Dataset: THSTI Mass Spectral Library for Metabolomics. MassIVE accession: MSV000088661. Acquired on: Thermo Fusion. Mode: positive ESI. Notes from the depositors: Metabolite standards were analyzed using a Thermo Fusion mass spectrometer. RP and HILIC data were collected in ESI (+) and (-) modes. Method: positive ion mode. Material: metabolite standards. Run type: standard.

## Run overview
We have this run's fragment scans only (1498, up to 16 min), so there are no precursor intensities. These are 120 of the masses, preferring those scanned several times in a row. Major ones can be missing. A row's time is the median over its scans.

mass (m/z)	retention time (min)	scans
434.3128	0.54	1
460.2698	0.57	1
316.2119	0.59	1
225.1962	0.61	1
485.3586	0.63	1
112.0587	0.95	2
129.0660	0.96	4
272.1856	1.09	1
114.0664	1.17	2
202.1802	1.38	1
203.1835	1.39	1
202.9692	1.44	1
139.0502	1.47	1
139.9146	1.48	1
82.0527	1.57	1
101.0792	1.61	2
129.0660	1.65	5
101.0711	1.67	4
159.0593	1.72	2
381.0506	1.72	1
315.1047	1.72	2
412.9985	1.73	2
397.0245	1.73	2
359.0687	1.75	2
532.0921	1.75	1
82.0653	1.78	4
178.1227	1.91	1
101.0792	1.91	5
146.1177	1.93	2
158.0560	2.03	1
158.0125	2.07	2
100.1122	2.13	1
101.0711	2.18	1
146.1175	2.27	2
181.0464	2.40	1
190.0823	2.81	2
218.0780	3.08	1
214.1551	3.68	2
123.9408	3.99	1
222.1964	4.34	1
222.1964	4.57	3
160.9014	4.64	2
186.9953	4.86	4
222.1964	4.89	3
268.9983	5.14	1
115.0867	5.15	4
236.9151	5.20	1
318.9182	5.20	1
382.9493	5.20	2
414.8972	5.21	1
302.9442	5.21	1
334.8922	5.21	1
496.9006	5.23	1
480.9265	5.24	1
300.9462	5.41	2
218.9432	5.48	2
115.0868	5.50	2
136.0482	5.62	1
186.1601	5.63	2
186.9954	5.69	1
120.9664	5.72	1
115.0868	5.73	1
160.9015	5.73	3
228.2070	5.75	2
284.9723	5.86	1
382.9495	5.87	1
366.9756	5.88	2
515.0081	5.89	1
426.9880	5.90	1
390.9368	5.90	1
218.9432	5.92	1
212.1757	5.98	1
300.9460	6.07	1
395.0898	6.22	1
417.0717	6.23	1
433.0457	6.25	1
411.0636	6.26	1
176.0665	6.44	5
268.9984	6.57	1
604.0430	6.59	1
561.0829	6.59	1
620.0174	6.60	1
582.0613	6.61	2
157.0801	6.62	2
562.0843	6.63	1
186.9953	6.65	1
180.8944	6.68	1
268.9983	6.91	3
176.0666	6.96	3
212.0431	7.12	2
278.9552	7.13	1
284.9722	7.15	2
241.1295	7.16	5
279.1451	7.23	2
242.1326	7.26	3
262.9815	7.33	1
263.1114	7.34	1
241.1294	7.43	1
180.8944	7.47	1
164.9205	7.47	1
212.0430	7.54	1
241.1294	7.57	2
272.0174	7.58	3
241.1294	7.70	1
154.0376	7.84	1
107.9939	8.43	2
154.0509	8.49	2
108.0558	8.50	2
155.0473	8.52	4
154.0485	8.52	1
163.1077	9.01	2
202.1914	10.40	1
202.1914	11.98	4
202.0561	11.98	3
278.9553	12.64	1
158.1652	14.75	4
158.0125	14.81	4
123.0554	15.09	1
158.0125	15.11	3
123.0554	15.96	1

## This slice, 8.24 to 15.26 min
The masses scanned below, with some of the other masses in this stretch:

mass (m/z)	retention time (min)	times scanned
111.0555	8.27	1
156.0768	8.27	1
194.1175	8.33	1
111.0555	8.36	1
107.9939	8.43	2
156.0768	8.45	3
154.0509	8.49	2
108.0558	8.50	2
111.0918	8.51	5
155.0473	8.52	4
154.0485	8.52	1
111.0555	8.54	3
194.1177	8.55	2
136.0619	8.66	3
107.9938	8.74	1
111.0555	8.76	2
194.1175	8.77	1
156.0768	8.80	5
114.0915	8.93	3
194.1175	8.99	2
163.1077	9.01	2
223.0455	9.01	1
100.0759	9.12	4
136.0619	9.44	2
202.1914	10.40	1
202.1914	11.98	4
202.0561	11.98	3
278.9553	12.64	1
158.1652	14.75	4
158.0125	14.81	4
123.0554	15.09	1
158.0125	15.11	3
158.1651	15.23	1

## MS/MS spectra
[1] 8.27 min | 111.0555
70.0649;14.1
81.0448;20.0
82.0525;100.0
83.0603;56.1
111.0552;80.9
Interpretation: Likely formula C5H6N2O ([M+H]+, ion C5H7N2O+). Confidence 0.98. Likely class: Azoles.
Annotated peaks: 81.0448 C4H5N2+ | 83.0603 C4H7N2+ | 111.0552 C5H7N2O+ precursor
Possible structures for C5H6N2O [M+H]+ (probability): Imidazole-4-acetaldehyde, O=CCc1c[nH]cn1, p=49% | none of these, p=51%

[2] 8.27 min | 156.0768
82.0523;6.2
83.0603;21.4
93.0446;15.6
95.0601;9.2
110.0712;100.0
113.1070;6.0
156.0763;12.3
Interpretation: Level 2: histidine | C6H9N3O2 | [M+H]+ | NC(Cc1cnc[nH]1)C(=O)O.
Annotated peaks: 83.0603 C4H7N2+ (*Cc1cnc[nH]1) | 93.0446 C5H5N2+ | 95.0601 C5H7N2+ | 110.0712 C5H8N3+ histidine immonium | 156.0763 C6H10N3O2+ precursor

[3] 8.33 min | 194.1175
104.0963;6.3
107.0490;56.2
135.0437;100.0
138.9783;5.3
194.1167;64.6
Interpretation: Ion formula C11H16NO2+; adduct and structure open. Confidence 0.99.
Annotated peaks: 107.0490 C7H7O+ | 135.0437 C8H7O2+ | 194.1167 C11H16NO2+ precursor

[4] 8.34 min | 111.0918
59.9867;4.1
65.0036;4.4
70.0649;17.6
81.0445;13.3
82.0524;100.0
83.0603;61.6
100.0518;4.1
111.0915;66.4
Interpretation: Ion formula C6H11N2+; adduct and structure open. Confidence 1.00.
Annotated peaks: 70.0649 C4H8N+ | 81.0445 C4H5N2+ | 83.0603 C4H7N2+ | 111.0915 C6H11N2+ precursor

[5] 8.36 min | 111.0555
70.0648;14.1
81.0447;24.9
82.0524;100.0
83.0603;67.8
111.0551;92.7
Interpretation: Likely formula C5H6N2O ([M+H]+, ion C5H7N2O+). Confidence 0.99.
Annotated peaks: 81.0447 C4H5N2+ | 83.0603 C4H7N2+ | 111.0551 C5H7N2O+ precursor
Possible structures for C5H6N2O [M+H]+ (probability): Imidazole-4-acetaldehyde, O=CCc1c[nH]cn1, p=49% | none of these, p=51%

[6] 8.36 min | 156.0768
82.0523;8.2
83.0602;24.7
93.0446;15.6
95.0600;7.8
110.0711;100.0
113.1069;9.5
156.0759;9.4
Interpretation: [M+H]+ of histidine (C6H9N3O2); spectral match. NC(Cc1cnc[nH]1)C(=O)O.
Annotated peaks: 83.0602 C4H7N2+ (*Cc1cnc[nH]1) | 93.0446 C5H5N2+ | 95.0600 C5H7N2+ | 110.0711 C5H8N3+ histidine immonium | 156.0759 C6H10N3O2+ precursor

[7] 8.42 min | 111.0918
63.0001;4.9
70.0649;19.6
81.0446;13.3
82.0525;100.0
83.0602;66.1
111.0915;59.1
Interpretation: Ion formula C6H11N2+; adduct and structure open. Confidence 1.00.
Annotated peaks: 70.0649 C4H8N+ | 81.0446 C4H5N2+ | 83.0602 C4H7N2+ | 111.0915 C6H11N2+ precursor

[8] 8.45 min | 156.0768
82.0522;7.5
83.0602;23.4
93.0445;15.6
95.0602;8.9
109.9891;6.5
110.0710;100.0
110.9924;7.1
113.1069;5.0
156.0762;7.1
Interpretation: Neutral formula C6H9N3O2 ([M+H]+); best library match histidine, SMILES NC(Cc1cnc[nH]1)C(=O)O.
Annotated peaks: 83.0602 C4H7N2+ (*Cc1cnc[nH]1) | 93.0445 C5H5N2+ | 95.0602 C5H7N2+ | 110.0710 C5H8N3+ histidine immonium | 156.0762 C6H10N3O2+ precursor

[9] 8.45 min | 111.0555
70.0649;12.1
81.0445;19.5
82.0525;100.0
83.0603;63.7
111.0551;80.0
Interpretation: Likely formula C5H6N2O ([M+H]+, ion C5H7N2O+). Confidence 0.99.
Annotated peaks: 81.0445 C4H5N2+ | 83.0603 C4H7N2+ | 111.0551 C5H7N2O+ precursor
Possible structures for C5H6N2O [M+H]+ (probability): Imidazole-4-acetaldehyde, O=CCc1c[nH]cn1, p=49% | none of these, p=51%

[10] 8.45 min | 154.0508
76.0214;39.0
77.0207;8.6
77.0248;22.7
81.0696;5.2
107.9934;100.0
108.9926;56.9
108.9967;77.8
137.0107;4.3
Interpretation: Precursor loses C2H7N to 108.9926.

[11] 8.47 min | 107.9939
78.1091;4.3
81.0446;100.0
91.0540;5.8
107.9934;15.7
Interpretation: Unassigned.

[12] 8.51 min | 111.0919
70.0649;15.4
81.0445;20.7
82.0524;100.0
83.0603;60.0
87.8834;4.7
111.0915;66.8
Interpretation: Ion formula C6H11N2+; adduct and structure open. Confidence 1.00.
Annotated peaks: 70.0649 C4H8N+ | 81.0445 C4H5N2+ | 83.0603 C4H7N2+ | 111.0915 C6H11N2+ precursor

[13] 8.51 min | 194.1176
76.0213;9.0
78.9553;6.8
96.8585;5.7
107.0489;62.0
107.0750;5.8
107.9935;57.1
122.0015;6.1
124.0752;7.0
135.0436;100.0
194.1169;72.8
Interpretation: Ion formula C11H16NO2+; adduct and structure open. Confidence 0.98.
Annotated peaks: 107.0489 C7H7O+ | 124.0752 C7H10NO+ | 135.0436 C8H7O2+ | 194.1169 C11H16NO2+ precursor

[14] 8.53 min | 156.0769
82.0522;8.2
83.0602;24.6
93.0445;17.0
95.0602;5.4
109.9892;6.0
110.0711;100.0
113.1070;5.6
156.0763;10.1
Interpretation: Neutral formula C6H9N3O2 ([M+H]+); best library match histidine, SMILES NC(Cc1cnc[nH]1)C(=O)O.
Annotated peaks: 83.0602 C4H7N2+ (*Cc1cnc[nH]1) | 93.0445 C5H5N2+ | 95.0602 C5H7N2+ | 110.0711 C5H8N3+ histidine immonium | 156.0763 C6H10N3O2+ precursor

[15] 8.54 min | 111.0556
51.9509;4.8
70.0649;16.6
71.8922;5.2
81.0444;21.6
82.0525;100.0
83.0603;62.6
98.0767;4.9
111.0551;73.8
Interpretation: Likely formula C5H6N2O ([M+H]+, ion C5H7N2O+). Confidence 0.98.
Annotated peaks: 81.0444 C4H5N2+ | 83.0603 C4H7N2+ | 111.0551 C5H7N2O+ precursor
Possible structures for C5H6N2O [M+H]+ (probability): Imidazole-4-acetaldehyde, O=CCc1c[nH]cn1, p=48% | none of these, p=52%

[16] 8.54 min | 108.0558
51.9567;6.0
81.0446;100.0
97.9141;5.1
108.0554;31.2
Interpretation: Likely formula C5H5N3 ([M+H]+, ion C5H6N3+). Confidence 0.77.
Annotated peaks: 81.0446 C4H5N2+ | 108.0554 C5H6N3+ precursor
Possible structures for C5H5N3 [M+H]+ (probability): 2-(1H-imidazol-5-yl)acetonitrile, N#CCc1cnc[nH]1, p=10% | none of these, p=90%

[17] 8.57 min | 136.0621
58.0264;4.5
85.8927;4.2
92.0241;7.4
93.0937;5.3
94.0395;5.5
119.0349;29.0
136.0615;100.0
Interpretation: Ion formula C5H6N5+; adduct and structure open. Confidence 1.00.
Annotated peaks: 92.0241 C4H2N3+ | 94.0395 C4H4N3+ | 119.0349 C5H3N4+ | 136.0615 C5H6N5+ precursor

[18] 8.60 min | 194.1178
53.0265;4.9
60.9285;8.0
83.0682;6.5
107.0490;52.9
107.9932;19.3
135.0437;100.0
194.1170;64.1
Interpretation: Ion formula C11H16NO2+; adduct and structure open. Confidence 0.98.
Annotated peaks: 107.0490 C7H7O+ | 135.0437 C8H7O2+ | 194.1170 C11H16NO2+ precursor

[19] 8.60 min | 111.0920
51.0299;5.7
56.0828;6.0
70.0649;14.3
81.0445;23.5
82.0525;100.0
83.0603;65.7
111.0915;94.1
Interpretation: Ion formula C6H11N2+; adduct and structure open. Confidence 1.00.
Annotated peaks: 70.0649 C4H8N+ | 81.0445 C4H5N2+ | 83.0603 C4H7N2+ | 111.0915 C6H11N2+ precursor

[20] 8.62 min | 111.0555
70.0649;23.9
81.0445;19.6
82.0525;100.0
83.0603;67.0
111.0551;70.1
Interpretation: Likely formula C5H6N2O ([M+H]+, ion C5H7N2O+). Confidence 0.98. Likely class: Azoles.
Annotated peaks: 81.0445 C4H5N2+ | 83.0603 C4H7N2+ | 111.0551 C5H7N2O+ precursor
Possible structures for C5H6N2O [M+H]+ (probability): Imidazole-4-acetaldehyde, O=CCc1c[nH]cn1, p=49% | none of these, p=51%

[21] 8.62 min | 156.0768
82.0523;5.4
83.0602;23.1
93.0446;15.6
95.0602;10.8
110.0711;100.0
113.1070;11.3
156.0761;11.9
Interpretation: Putatively histidine (C6H9N3O2, [M+H]+): C(c1cnc[nH]1)C(N)C(=O)O.
Annotated peaks: 83.0602 C4H7N2+ (*Cc1cnc[nH]1) | 93.0446 C5H5N2+ | 95.0602 C5H7N2+ | 110.0711 C5H8N3+ histidine immonium | 156.0761 C6H10N3O2+ precursor

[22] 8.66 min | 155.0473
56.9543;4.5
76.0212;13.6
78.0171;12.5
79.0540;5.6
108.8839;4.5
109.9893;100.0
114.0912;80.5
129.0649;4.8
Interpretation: Precursor loses C2H7N to 109.9893. Low-mass fragments fit 79.0540 C6H7+.

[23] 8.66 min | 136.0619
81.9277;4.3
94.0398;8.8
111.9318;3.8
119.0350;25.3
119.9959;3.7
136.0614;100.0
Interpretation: Ion formula C5H6N5+; adduct and structure open. Confidence 1.00. Likely class: Imidazopyrimidines.
Annotated peaks: 94.0398 C4H4N3+ | 119.0350 C5H3N4+ | 136.0614 C5H6N5+ precursor

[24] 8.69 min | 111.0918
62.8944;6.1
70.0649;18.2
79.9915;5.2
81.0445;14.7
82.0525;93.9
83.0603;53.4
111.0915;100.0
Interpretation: Ion formula C6H11N2+; adduct and structure open. Confidence 1.00.
Annotated peaks: 70.0649 C4H8N+ | 81.0445 C4H5N2+ | 83.0603 C4H7N2+ | 111.0915 C6H11N2+ precursor

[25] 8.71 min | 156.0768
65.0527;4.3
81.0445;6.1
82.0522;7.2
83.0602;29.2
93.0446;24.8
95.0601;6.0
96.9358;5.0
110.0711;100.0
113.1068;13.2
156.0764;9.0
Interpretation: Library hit: histidine; C6H9N3O2; [M+H]+; NC(Cc1cnc[nH]1)C(=O)O. A positional isomer or stereoisomer could give the same spectrum.
Annotated peaks: 81.0445 C4H5N2+ (*Cc1cnc[nH]1) | 83.0602 C4H7N2+ (*Cc1cnc[nH]1) | 93.0446 C5H5N2+ | 95.0601 C5H7N2+ | 110.0711 C5H8N3+ histidine immonium | 156.0764 C6H10N3O2+ precursor

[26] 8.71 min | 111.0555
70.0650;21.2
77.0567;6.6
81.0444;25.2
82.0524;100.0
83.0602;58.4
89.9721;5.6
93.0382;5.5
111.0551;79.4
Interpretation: Likely formula C5H6N2O ([M+H]+, ion C5H7N2O+). Confidence 0.97.
Annotated peaks: 81.0444 C4H5N2+ | 83.0602 C4H7N2+ | 111.0551 C5H7N2O+ precursor
Possible structures for C5H6N2O [M+H]+ (probability): Imidazole-4-acetaldehyde, O=CCc1c[nH]cn1, p=48% | none of these, p=52%

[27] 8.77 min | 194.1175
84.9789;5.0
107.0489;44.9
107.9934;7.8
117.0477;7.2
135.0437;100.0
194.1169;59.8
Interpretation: Ion formula C11H16NO2+; adduct and structure open. Confidence 0.99.
Annotated peaks: 107.0489 C7H7O+ | 135.0437 C8H7O2+ | 194.1169 C11H16NO2+ precursor

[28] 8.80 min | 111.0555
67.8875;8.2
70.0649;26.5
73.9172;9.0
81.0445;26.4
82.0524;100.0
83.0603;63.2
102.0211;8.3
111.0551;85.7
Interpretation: Likely formula C5H6N2O ([M+H]+, ion C5H7N2O+). Confidence 0.97.
Annotated peaks: 81.0445 C4H5N2+ | 83.0603 C4H7N2+ | 111.0551 C5H7N2O+ precursor
Possible structures for C5H6N2O [M+H]+ (probability): Imidazole-4-acetaldehyde, O=CCc1c[nH]cn1, p=48% | none of these, p=52%

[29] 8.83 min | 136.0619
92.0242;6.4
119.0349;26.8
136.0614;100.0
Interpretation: Ion formula C5H6N5+; adduct and structure open. Confidence 1.00.
Annotated peaks: 92.0242 C4H2N3+ | 119.0349 C5H3N4+ | 136.0614 C5H6N5+ precursor

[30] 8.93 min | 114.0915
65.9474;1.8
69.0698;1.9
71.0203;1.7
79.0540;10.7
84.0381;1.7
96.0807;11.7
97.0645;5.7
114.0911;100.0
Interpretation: Ion formula C6H12NO+; adduct and structure open. Confidence 1.00.
Annotated peaks: 69.0698 C5H9+ | 79.0540 C6H7+ | 96.0807 C6H10N+ | 97.0645 C6H9O+ | 114.0911 C6H12NO+ precursor

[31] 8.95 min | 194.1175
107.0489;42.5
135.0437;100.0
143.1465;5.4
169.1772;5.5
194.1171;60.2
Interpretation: Ion formula C11H16NO2+; adduct and structure open. Confidence 0.99.
Annotated peaks: 107.0489 C7H7O+ | 135.0437 C8H7O2+ | 194.1171 C11H16NO2+ precursor

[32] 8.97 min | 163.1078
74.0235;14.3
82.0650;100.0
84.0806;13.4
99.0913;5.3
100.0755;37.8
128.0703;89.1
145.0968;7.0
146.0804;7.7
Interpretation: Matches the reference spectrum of 5-hydroxylysine. Formula C6H14N2O3, ion [M+H]+, structure NCC(O)CCC(N)C(=O)O.
Annotated peaks: 74.0235 C2H4NO2+ | 82.0650 C5H8N+ | 84.0806 C5H10N+ | 99.0913 C5H11N2+ | 100.0755 C5H10NO+ | 128.0703 C6H10NO2+ | 145.0968 C6H13N2O2+ | 146.0804 C6H12NO3+

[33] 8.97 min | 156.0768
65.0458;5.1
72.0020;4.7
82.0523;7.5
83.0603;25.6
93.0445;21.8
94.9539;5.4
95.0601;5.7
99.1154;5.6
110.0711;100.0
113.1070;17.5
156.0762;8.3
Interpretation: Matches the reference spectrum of histidine. Formula C6H9N3O2, ion [M+H]+, structure NC(Cc1cnc[nH]1)C(=O)O.
Annotated peaks: 83.0603 C4H7N2+ (*Cc1cnc[nH]1) | 93.0445 C5H5N2+ | 95.0601 C5H7N2+ | 110.0711 C5H8N3+ histidine immonium | 156.0762 C6H10N3O2+ precursor

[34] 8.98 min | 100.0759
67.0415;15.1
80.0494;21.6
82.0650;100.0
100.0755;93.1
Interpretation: Ion formula C5H10NO+; adduct and structure open. Confidence 1.00.
Annotated peaks: 82.0650 C5H8N+ | 100.0755 C5H10NO+ precursor

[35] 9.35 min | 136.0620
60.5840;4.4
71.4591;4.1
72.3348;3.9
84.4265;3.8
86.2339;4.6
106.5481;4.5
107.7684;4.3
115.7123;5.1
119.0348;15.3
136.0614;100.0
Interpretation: Ion formula C5H6N5+; adduct and structure open. This scan alone may not settle the call.

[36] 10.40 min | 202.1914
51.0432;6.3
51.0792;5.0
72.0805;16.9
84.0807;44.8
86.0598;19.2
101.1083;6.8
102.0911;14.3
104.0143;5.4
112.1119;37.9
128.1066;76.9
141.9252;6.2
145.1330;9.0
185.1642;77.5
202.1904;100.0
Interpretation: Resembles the [M+H]+ spectrum of N8-Acetylspermidine (CC(O)=NCCCCNCCCN, m/z 188.1757); the precursor differs by +CH2. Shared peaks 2, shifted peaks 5. So [M+H]+ of C10H23N3O. Probably one more CH2 (methylated form or homolog); the site is not known. Treat the relationship as a lead only.
Annotated peaks: 72.0805 C4H10N+ | 84.0807 C5H10N+ | 86.0598 C4H8NO+ | 112.1119 C7H14N+ | 128.1066 C7H14NO+ | 145.1330 C7H17N2O+ | 185.1642 C10H21N2O+ | 202.1904 C10H24N3O+ precursor

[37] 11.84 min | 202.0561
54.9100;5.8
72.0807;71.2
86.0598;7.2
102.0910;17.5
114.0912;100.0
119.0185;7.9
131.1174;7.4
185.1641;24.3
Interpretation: No confident match or formula.

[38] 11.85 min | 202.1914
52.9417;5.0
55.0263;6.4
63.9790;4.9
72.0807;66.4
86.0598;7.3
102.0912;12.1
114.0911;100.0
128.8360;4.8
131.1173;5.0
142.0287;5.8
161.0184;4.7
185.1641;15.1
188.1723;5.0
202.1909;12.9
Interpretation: [M+H]+ of C10H23N3O; best candidate, uncertain: N-[4-(4-aminobutylamino)butyl]acetamide, CC(=O)NCCCCNCCCCN. Confidence 0.68. Likely class: Carboximidic acids and derivatives.
Annotated peaks: 72.0807 C4H10N+ | 86.0598 C4H8NO+ | 102.0912 C5H12NO+ | 114.0911 C6H12NO+ | 131.1173 C6H15N2O+ | 185.1641 C10H21N2O+ | 202.1909 C10H24N3O+ precursor
Possible structures for C10H23N3O [M+H]+ (probability): N-[4-(4-aminobutylamino)butyl]acetamide, CC(=O)NCCCCNCCCCN, p=68% | none of these, p=32%

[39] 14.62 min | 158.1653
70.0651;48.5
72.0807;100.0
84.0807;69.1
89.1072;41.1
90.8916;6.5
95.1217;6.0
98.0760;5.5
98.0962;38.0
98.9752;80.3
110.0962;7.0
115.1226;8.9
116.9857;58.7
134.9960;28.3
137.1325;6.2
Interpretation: Likely formula C8H19N3 ([M+H]+, ion C8H20N3+). Confidence 0.91.
Annotated peaks: 70.0651 C4H8N+ | 72.0807 C4H10N+ | 84.0807 C5H10N+ | 89.1072 C4H13N2+ | 98.0962 C6H12N+ | 115.1226 C6H15N2+
Possible structures for C8H19N3 [M+H]+ (probability): N'-[3-(aziridin-1-yl)propyl]propane-1,3-diamine, NCCCNCCCN1CC1, p=20% | NCC=CCNCCCCN (in silico), p=12% | none of these, p=68%

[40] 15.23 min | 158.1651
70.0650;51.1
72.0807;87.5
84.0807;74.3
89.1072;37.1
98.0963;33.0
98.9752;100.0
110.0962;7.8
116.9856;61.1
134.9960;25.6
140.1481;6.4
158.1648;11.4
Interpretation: Likely formula C8H19N3 ([M+H]+, ion C8H20N3+). Confidence 0.91.
Annotated peaks: 70.0650 C4H8N+ | 72.0807 C4H10N+ | 84.0807 C5H10N+ | 89.1072 C4H13N2+ | 98.0963 C6H12N+ | 158.1648 C8H20N3+ precursor
Possible structures for C8H19N3 [M+H]+ (probability): N'-[3-(aziridin-1-yl)propyl]propane-1,3-diamine, NCCCNCCCN1CC1, p=20% | NCC=CCNCCCCN (in silico), p=12% | none of these, p=68%

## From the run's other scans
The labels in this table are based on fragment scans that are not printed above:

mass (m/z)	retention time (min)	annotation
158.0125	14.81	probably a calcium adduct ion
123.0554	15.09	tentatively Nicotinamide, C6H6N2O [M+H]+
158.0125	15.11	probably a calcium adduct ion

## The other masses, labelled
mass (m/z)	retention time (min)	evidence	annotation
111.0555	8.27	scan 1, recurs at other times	probably C5H6N2O [M+H]+ (perhaps background, or a peak's tail)
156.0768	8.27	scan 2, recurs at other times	putatively histidine, C6H9N3O2 [M+H]+ (perhaps background, or a peak's tail)
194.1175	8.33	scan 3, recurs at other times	C11H16NO2+ (perhaps background, or a peak's tail)
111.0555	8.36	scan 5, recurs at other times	probably C5H6N2O [M+H]+ (perhaps background, or a peak's tail)
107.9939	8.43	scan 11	unknown
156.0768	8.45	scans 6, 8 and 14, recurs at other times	putatively histidine, C6H9N3O2 [M+H]+ (perhaps background, or a peak's tail)
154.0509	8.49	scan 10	unknown
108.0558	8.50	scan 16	probably C5H5N3 [M+H]+
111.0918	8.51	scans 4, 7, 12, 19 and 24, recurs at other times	C6H11N2+ (perhaps background, or a peak's tail)
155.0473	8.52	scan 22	unknown
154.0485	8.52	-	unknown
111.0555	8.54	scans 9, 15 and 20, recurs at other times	probably C5H6N2O [M+H]+ (perhaps background, or a peak's tail)
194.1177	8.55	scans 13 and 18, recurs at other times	C11H16NO2+ (perhaps background, or a peak's tail)
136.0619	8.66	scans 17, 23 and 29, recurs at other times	C5H6N5+ (perhaps background, or a peak's tail)
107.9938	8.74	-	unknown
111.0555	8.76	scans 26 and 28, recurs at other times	probably C5H6N2O [M+H]+ (perhaps background, or a peak's tail)
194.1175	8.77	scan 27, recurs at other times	C11H16NO2+ (perhaps background, or a peak's tail)
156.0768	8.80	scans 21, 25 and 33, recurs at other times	putatively histidine, C6H9N3O2 [M+H]+ (perhaps background, or a peak's tail)
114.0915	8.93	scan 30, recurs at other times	C6H12NO+ (perhaps background, or a peak's tail)
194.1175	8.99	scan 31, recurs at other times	C11H16NO2+ (perhaps background, or a peak's tail)
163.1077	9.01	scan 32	putatively 5-hydroxylysine, C6H14N2O3 [M+H]+
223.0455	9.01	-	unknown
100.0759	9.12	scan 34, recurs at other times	C5H10NO+ (perhaps background, or a peak's tail)
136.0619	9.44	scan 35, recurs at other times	probably C5H6N5+ (perhaps background, or a peak's tail)
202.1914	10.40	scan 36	probably C10H23N3O [M+H]+
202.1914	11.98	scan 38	tentatively N-[4-(4-aminobutylamino)butyl]acetamide, C10H23N3O [M+H]+
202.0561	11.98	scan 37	unknown
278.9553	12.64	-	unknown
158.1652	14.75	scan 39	probably C8H19N3 [M+H]+
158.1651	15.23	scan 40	probably C8H19N3 [M+H]+